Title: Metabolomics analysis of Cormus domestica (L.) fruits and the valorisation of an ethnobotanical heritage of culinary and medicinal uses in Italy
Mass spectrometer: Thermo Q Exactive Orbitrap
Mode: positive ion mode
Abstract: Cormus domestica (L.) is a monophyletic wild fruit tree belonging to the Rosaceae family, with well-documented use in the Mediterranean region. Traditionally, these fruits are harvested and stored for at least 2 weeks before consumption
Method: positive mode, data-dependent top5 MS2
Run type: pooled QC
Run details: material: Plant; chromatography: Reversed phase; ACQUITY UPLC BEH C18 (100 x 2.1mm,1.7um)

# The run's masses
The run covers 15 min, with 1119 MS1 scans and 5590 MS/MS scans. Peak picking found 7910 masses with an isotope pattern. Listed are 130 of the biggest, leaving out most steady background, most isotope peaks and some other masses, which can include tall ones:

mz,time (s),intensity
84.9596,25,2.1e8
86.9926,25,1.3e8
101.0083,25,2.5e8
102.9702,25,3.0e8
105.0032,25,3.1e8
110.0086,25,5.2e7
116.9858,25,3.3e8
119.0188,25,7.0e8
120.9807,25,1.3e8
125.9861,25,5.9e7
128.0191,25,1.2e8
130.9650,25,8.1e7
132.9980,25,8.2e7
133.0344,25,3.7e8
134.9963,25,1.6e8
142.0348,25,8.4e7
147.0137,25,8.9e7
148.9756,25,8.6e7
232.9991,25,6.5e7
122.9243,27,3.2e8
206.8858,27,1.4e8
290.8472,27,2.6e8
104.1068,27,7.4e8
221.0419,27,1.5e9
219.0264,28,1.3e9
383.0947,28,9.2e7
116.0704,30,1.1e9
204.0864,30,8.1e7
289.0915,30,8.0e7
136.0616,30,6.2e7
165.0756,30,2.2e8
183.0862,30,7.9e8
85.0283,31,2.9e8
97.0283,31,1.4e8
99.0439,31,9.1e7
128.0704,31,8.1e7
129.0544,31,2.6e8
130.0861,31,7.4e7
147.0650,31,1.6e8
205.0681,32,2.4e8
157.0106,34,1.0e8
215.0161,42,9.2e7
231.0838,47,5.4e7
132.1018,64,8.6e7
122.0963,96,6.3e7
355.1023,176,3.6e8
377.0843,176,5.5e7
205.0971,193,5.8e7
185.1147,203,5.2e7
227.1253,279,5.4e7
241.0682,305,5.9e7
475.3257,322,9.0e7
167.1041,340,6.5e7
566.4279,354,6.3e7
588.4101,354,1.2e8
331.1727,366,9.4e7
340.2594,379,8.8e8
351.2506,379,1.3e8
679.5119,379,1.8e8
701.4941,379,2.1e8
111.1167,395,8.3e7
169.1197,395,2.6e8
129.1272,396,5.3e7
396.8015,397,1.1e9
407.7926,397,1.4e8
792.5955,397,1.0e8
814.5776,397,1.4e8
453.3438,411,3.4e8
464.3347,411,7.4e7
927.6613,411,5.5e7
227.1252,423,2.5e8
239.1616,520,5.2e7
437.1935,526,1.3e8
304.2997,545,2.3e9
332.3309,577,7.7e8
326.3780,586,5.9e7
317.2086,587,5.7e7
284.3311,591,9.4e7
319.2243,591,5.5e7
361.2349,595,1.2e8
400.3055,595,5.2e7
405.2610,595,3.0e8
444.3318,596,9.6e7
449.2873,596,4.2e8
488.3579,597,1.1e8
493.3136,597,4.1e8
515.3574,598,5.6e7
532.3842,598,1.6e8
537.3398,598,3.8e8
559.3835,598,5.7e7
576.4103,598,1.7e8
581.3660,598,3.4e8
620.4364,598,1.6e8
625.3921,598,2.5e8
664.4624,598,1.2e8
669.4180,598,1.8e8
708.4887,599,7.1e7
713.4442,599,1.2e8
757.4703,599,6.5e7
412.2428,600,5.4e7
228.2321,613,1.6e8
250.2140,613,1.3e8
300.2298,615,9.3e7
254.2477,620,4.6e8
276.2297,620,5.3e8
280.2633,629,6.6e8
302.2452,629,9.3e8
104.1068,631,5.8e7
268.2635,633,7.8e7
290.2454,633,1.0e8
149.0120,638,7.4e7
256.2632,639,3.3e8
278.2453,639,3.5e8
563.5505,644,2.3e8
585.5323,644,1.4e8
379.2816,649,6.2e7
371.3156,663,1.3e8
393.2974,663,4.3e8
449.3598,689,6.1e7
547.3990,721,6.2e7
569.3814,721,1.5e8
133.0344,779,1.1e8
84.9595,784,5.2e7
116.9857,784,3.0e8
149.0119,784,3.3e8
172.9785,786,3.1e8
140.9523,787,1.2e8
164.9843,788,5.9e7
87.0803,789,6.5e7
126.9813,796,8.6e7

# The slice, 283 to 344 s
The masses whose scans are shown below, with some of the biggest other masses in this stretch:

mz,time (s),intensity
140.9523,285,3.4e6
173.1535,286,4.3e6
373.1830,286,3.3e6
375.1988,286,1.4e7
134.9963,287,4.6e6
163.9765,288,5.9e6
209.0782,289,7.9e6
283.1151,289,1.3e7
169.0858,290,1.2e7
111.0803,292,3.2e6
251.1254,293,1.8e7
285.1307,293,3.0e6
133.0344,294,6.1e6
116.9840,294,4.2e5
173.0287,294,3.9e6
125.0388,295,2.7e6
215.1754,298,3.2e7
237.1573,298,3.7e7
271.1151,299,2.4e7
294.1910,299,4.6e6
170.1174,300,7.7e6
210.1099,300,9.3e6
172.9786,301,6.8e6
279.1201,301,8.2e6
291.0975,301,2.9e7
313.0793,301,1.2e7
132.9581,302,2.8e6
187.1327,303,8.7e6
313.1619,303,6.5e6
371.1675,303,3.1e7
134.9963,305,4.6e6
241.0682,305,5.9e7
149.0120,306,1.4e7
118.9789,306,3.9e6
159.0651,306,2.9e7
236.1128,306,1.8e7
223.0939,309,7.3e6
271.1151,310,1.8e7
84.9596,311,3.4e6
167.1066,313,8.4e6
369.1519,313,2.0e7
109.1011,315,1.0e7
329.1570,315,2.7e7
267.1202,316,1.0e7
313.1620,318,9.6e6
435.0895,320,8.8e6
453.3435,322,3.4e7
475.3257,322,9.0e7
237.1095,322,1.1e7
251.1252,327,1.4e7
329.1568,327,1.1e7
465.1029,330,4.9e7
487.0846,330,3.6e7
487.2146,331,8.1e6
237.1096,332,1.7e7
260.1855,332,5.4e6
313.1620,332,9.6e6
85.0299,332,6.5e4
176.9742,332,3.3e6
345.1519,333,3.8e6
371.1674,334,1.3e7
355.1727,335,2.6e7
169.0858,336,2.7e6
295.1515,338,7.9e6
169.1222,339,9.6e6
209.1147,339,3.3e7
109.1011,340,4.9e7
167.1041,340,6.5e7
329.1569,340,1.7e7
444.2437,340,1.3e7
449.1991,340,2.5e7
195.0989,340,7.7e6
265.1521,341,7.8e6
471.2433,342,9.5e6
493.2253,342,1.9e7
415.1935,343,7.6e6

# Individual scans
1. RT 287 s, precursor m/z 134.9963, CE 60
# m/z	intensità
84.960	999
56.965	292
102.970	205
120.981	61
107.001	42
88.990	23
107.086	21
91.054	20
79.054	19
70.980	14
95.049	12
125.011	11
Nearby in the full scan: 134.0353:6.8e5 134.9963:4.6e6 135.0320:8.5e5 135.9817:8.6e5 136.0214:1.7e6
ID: Reads as calcium adduct ion (CaC2H7O4+).

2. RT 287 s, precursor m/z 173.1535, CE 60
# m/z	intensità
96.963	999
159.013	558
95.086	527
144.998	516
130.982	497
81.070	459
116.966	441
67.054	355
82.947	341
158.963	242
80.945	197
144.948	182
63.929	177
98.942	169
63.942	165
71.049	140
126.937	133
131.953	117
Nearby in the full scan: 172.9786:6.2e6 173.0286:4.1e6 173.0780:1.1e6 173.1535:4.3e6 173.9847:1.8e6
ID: Likely formula C10H20O2 ([M+H]+, ion C10H21O2+). Some main peaks are unassigned, so the spectrum may be mixed. The spectrum may be mixed.

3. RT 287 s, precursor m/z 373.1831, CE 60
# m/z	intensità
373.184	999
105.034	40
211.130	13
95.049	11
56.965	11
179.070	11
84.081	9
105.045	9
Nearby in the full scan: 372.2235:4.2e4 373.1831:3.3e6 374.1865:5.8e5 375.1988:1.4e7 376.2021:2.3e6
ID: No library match. Ranked ion formulas (unconfirmed): C14H25N6O6+, score 0.10. Losses from the precursor: C6H10O5 to 211.130. Small ions: 105.045 C6H5N2+, 95.049 C6H7O+, 84.081 C5H10N+. Often a marker: 84.081 (lysine or pipecolate immonium); isomers are possible.

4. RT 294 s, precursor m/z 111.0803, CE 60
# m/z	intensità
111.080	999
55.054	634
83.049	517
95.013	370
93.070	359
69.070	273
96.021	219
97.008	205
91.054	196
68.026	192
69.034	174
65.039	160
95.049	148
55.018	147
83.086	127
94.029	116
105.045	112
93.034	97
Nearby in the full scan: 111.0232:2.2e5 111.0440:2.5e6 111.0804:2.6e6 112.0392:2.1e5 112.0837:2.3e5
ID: Likely formula C7H10O ([M+H]+, ion C7H11O+). The spectrum may be mixed.
Annotated peaks: 111.080 C7H11O+ precursor; 95.049 C6H7O+ loss of CH4; 93.070 C7H9+ loss of H2O; 83.086 C6H11+ loss of CO; 83.049 C5H7O+ loss of C2H4; 69.070 C5H9+ loss of C2H2O; 69.034 C4H5O+ loss of C3H6; 65.039 C5H5+ loss of C2H6O; 55.054 C4H7+ loss of C3H4O; 55.018 C3H3O+ loss of C4H8
Candidates for C7H10O [M+H]+, with the chance of each: 3-cyclohexene-1-carboxaldehyde, O=CC1CC=CCC1 0.13; 6-methylidenecyclohex-2-en-1-ol, C=C1CCC=CC1O 0.06; none of these 0.81

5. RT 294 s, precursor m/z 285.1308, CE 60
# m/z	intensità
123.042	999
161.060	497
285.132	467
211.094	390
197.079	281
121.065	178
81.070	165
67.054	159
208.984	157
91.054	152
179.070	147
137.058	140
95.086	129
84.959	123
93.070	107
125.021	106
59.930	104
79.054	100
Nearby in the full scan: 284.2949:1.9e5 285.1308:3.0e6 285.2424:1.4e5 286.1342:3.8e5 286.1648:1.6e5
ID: Ion formula probably C12H22NaO6+. A better scan would help confirm this.
Annotated peaks: 285.132 C12H22NaO6+ precursor; 211.094 C9H16NaO4+ loss of C3H6O2; 197.079 C8H14NaO4+ loss of C4H8O2; 179.070 C10H11O3+; 161.060 C10H9O2+; 137.058 C6H10NaO2+ loss of C6H12O4; 125.021 C4H6NaO3+ loss of C8H16O3; 123.042 C5H8NaO2+ loss of C7H14O4; 121.065 C8H9O+; 95.086 C7H11+ loss of C5H11NaO6; 93.070 C7H9+; 91.054 C7H7+; 81.070 C6H9+; 79.054 C6H7+; 67.054 C5H7+

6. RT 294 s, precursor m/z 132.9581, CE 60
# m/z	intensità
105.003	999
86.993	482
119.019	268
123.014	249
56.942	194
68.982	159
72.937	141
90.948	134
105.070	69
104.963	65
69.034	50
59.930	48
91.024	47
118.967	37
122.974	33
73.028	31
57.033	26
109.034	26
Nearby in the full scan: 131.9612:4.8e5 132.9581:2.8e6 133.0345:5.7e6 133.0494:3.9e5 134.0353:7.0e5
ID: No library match. No confident formula. The spectrum may be mixed.

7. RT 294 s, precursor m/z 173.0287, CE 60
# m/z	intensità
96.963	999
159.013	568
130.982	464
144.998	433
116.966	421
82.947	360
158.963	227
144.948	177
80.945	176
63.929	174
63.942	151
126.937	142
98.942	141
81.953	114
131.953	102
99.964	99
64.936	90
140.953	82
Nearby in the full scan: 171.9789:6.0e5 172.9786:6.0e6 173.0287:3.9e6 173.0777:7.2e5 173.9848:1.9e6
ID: Reads as inorganic or metal-containing ion. The spectrum may be mixed.

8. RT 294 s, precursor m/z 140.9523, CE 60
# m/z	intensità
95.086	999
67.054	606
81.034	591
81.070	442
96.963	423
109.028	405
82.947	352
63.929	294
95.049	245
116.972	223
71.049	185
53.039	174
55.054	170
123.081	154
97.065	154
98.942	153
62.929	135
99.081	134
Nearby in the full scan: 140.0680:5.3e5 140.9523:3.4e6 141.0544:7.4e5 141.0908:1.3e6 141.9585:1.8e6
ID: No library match. No confident formula. Losses from the precursor: C2H2O to 98.942, CO2 to 96.963.

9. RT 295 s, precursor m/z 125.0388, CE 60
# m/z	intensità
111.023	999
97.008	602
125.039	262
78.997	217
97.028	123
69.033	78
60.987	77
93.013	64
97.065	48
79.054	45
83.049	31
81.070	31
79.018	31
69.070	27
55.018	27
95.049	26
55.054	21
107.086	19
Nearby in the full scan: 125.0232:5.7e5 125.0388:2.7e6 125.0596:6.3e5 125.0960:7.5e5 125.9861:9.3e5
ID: Reads as aluminium adduct ion (AlC2H10O4+).

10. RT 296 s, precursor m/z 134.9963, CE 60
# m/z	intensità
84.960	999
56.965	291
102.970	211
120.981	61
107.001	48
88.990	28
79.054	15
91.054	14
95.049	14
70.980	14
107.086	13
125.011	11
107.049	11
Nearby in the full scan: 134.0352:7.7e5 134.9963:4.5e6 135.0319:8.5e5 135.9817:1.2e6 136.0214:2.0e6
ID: Reads as calcium adduct ion (CaC2H7O4+).

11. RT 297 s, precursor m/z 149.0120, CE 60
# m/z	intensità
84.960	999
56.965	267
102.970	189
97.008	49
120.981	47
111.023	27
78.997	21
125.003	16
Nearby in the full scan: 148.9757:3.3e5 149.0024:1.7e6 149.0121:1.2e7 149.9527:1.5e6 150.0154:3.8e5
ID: Reads as calcium adduct ion (CaC3H9O4+).

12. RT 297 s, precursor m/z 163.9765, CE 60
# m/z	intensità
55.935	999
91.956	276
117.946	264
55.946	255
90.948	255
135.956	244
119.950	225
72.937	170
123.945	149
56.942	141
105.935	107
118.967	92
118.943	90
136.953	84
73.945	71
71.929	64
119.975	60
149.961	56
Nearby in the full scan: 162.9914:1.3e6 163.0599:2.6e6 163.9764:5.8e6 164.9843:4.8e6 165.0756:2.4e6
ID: Reads as inorganic or metal-containing ion.

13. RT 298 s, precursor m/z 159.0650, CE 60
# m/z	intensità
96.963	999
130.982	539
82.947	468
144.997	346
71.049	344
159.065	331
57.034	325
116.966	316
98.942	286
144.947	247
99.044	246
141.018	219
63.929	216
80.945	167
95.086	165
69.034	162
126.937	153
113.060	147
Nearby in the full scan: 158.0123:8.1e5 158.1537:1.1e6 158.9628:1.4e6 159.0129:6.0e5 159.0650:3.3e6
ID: Ion formula probably C7H11O4+. May be an in-source fragment. Some main peaks are unassigned, so the spectrum may be mixed.

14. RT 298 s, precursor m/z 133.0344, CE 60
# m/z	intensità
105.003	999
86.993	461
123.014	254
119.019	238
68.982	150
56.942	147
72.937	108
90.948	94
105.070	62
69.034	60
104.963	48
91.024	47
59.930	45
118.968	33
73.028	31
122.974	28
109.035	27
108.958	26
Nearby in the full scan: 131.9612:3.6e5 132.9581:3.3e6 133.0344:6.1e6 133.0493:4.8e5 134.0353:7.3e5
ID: Reads as magnesium adduct ion (MgC3H9O4+).

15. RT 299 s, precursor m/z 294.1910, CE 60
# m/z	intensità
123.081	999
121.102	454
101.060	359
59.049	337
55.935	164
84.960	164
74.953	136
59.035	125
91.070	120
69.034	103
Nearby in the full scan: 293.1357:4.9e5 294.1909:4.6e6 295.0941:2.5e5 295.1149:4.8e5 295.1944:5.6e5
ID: Ion formula probably C13H28NO6+. This spectrum alone may not be enough to confirm it.
Annotated peaks: 123.081 C8H11O+; 121.102 C9H13+; 101.060 C5H9O2+ loss of C8H19NO4; 69.034 C4H5O+; 59.049 C3H7O+

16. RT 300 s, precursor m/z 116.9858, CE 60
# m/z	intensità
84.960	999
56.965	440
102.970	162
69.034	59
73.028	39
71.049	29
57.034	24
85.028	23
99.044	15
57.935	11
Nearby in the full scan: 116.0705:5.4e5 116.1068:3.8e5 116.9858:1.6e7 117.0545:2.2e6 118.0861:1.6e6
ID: Reads as inorganic or metal-containing ion.

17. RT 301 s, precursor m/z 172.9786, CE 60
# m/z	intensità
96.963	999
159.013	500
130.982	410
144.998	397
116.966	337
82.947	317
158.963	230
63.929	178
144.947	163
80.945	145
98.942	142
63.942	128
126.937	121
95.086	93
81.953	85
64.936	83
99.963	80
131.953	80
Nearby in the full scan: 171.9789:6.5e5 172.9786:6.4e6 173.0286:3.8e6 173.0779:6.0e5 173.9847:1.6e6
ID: Reads as inorganic or metal-containing ion.

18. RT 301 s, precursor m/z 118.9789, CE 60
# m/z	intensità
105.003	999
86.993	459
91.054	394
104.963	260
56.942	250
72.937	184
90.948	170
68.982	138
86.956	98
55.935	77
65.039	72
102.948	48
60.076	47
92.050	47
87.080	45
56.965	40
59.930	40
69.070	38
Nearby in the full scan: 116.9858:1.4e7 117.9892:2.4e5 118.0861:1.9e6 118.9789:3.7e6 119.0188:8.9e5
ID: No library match. No confident formula. Losses from the precursor: C2H4 to 90.948, C2H6O to 72.937.

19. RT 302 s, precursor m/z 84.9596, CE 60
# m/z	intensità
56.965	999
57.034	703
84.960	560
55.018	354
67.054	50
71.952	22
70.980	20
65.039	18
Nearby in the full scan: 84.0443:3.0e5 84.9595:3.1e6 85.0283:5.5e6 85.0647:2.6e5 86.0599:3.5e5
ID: Reads as inorganic or metal-containing ion. The spectrum may be mixed.

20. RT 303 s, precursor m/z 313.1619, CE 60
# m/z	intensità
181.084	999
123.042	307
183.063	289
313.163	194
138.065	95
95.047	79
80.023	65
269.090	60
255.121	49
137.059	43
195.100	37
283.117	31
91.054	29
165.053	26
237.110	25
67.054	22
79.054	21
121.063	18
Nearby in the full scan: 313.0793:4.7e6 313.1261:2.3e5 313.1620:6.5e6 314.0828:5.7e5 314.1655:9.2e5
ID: Likely formula C14H26O6 ([M+Na]+, ion C14H26NaO6+).
Annotated peaks: 313.163 C14H26NaO6+ precursor; 255.121 C11H20NaO5+ loss of C3H6O; 183.063 C7H12NaO4+ loss of C7H14O2; 181.084 C8H14NaO3+ loss of C6H12O3; 123.042 C5H8NaO2+ loss of C9H18O4; 95.047 C4H8NaO+

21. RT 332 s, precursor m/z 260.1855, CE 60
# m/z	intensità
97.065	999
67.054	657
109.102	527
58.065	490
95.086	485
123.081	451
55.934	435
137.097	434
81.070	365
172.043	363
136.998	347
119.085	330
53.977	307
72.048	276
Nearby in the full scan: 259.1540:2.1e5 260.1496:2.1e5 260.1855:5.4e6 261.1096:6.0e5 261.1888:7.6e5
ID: Ion formula probably C13H26NO4+.
Annotated peaks: 137.097 C9H13O+; 123.081 C8H11O+; 119.085 C9H11+; 109.102 C8H13+ loss of C5H13NO4; 97.065 C6H9O+ loss of C7H17NO3; 95.086 C7H11+ loss of C6H15NO4; 81.070 C6H9+ loss of C7H17NO4; 67.054 C5H7+ loss of C8H19NO4; 58.065 C3H8N+

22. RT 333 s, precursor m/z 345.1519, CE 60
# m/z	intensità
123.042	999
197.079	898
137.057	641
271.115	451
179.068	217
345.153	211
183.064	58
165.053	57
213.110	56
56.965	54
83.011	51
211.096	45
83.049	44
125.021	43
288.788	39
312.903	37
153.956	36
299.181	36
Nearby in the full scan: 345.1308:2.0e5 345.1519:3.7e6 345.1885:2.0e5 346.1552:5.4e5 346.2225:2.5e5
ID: Likely formula C14H26O8 ([M+Na]+, ion C14H26NaO8+).
Annotated peaks: 345.153 C14H26NaO8+ precursor; 271.115 C11H20NaO6+ loss of C3H6O2; 213.110 C9H18NaO4+ loss of C5H8O4; 211.096 C11H15O4+; 197.079 C8H14NaO4+ loss of C6H12O4; 183.064 C7H12NaO4+ loss of C7H14O4; 179.068 C8H12NaO3+ loss of C6H14O5; 165.053 C7H10NaO3+ loss of C7H16O5; 137.057 C6H10NaO2+; 125.021 C4H6NaO3+; 123.042 C5H8NaO2+; 83.049 C5H7O+; 83.011 C2H4NaO2+

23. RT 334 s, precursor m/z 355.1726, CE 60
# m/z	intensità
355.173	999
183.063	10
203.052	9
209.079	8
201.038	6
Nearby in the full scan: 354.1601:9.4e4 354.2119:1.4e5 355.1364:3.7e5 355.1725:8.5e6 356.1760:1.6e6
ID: Ion formula probably C16H28NaO7+.
Annotated peaks: 355.173 C16H28NaO7+ precursor; 209.079 C9H14NaO4+ loss of C7H14O3; 203.052 C6H12NaO6+ loss of C10H16O; 183.063 C7H12NaO4+ loss of C9H16O3

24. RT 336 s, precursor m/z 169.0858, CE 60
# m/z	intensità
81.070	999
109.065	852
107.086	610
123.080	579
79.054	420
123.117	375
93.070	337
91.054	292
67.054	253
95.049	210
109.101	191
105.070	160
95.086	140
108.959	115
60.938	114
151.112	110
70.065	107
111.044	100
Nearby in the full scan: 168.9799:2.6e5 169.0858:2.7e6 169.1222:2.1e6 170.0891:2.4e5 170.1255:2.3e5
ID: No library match. No confident formula. Losses from the precursor: CH2O2 to 123.080, C2H4O2 to 109.065. Small ions: 123.080 C8H11O+, 111.044 C6H7O2+, 109.101 C8H13+, 109.065 C7H9O+, 107.086 C8H11+, 105.070 C8H9+, 95.086 C7H11+, 95.049 C6H7O+, 93.070 C7H9+, 91.054 C7H7+, 81.070 C6H9+, 79.054 C6H7+, 67.054 C5H7+. Often a marker: 91.054 (benzyl or tropylium); isomers are possible. The spectrum may be mixed.

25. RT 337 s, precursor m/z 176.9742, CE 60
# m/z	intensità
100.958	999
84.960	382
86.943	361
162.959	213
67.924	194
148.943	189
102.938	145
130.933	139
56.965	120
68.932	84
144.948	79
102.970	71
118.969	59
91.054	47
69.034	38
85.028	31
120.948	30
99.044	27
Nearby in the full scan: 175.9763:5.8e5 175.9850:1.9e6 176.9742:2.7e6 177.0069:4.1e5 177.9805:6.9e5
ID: Reads as inorganic or metal-containing ion.

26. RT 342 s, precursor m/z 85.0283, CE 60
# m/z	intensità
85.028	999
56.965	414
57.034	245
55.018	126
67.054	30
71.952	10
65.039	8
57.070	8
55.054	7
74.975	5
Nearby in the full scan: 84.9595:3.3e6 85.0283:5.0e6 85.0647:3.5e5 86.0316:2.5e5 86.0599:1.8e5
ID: Composition C4H5O2+; not identified further.

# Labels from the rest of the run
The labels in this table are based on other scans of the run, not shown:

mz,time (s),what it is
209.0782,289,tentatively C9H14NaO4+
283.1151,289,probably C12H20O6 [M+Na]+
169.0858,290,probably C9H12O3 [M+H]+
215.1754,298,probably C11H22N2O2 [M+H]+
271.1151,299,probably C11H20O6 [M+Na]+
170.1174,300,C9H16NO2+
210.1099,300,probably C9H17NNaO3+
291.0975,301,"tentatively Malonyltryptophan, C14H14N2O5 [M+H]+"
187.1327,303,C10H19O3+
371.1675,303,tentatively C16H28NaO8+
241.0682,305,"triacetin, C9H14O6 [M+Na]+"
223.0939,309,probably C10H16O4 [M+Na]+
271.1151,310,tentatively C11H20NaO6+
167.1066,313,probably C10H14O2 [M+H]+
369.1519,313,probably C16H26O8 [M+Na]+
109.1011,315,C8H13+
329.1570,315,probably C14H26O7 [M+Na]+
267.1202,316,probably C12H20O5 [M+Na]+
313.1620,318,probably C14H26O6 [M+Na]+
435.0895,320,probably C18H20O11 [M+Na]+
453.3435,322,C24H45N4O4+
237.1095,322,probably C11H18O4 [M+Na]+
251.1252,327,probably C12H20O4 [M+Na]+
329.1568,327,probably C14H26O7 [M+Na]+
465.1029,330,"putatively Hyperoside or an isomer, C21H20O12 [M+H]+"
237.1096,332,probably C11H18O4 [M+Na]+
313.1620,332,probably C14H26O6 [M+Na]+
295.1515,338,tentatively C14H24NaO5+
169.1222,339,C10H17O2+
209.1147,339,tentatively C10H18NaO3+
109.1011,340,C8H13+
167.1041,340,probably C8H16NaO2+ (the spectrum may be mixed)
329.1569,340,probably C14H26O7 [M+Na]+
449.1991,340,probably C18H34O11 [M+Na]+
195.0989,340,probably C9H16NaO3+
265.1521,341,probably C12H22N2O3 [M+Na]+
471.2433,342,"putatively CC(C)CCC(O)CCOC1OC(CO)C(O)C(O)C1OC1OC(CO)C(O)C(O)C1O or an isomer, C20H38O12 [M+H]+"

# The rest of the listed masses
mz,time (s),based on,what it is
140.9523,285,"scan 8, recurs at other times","no label (perhaps background, or a peak's tail)"
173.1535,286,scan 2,probably C10H20O2 [M+H]+ (the spectrum may be mixed)
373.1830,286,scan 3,no label
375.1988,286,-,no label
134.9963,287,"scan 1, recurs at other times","probably a calcium adduct ion (perhaps background, or a peak's tail)"
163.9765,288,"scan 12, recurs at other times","probably an inorganic or metal-containing ion (perhaps background, or a peak's tail)"
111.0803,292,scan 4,probably C7H10O [M+H]+ (the spectrum may be mixed)
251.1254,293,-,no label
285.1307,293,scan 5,tentatively C12H22NaO6+
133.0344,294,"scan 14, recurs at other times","probably a magnesium adduct ion (perhaps background, or a peak's tail)"
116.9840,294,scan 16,probably an inorganic or metal-containing ion
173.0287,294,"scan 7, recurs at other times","probably an inorganic or metal-containing ion (perhaps background, or a peak's tail)"
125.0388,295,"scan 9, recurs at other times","probably an aluminium adduct ion (perhaps background, or a peak's tail)"
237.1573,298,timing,probably [M+Na]+ of the molecule that gives 215.1754 (C11H22N2O2)
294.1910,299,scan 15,tentatively C13H28NO6+
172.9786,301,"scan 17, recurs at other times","probably an inorganic or metal-containing ion (perhaps background, or a peak's tail)"
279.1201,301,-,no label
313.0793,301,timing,probably [M+Na]+ of the molecule that gives 291.0975 (tentatively Malonyltryptophan)
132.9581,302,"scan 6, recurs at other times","no label (perhaps background, or a peak's tail)"
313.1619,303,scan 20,probably C14H26O6 [M+Na]+
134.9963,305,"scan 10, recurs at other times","probably a calcium adduct ion (perhaps background, or a peak's tail)"
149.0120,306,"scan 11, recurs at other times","probably a calcium adduct ion (perhaps background, or a peak's tail)"
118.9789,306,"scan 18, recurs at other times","no label (perhaps background, or a peak's tail)"
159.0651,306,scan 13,tentatively C7H11O4+ (the spectrum may be mixed)
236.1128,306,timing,probably [M+NH4]+ of the molecule that gives 241.0682 (triacetin)
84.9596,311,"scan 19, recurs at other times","probably an inorganic or metal-containing ion (perhaps background, or a peak's tail)"
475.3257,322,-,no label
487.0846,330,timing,probably [M+Na]+ of the molecule that gives 465.1029 (putatively Hyperoside or an isomer)
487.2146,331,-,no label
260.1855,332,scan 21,tentatively C13H26NO4+
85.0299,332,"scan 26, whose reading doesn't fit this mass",no label
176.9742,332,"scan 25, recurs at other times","probably an inorganic or metal-containing ion (perhaps background, or a peak's tail)"
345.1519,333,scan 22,probably C14H26O8 [M+Na]+
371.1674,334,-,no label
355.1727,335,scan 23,tentatively C16H28NaO7+
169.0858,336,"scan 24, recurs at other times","no label (perhaps background, or a peak's tail)"
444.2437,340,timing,probably [M+NH4]+ of the molecule that gives 449.1991 (C18H34O11)
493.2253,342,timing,probably [M+Na]+ of the molecule that gives 471.2433 (C20H38O12)
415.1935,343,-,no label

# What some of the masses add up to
- At 298 s, 2 masses probably come from one molecule, C11H22N2O2: 215.1754 [M+H]+ and 237.1573 [M+Na]+.
- At 301 s, 2 masses probably come from one molecule, tentatively Malonyltryptophan (C14H14N2O5): 291.0975 [M+H]+ and 313.0793 [M+Na]+.
- At 305 s, 2 masses probably come from one molecule, triacetin (C9H14O6): 241.0682 [M+Na]+ and 236.1128 [M+NH4]+.
- At 330 s, 2 masses probably come from one molecule, putatively Hyperoside or an isomer (C21H20O12): 465.1029 [M+H]+ and 487.0846 [M+Na]+.
- At 340 s, 2 masses probably come from one molecule, C18H34O11: 449.1991 [M+Na]+ and 444.2437 [M+NH4]+.
- At 342 s, 2 masses probably come from one molecule, putatively CC(C)CCC(O)CCOC1OC(CO)C(O)C(O)C1OC1OC(CO)C(O)C(O)C1O or an isomer (C20H38O12): 471.2433 [M+H]+ and 493.2253 [M+Na]+.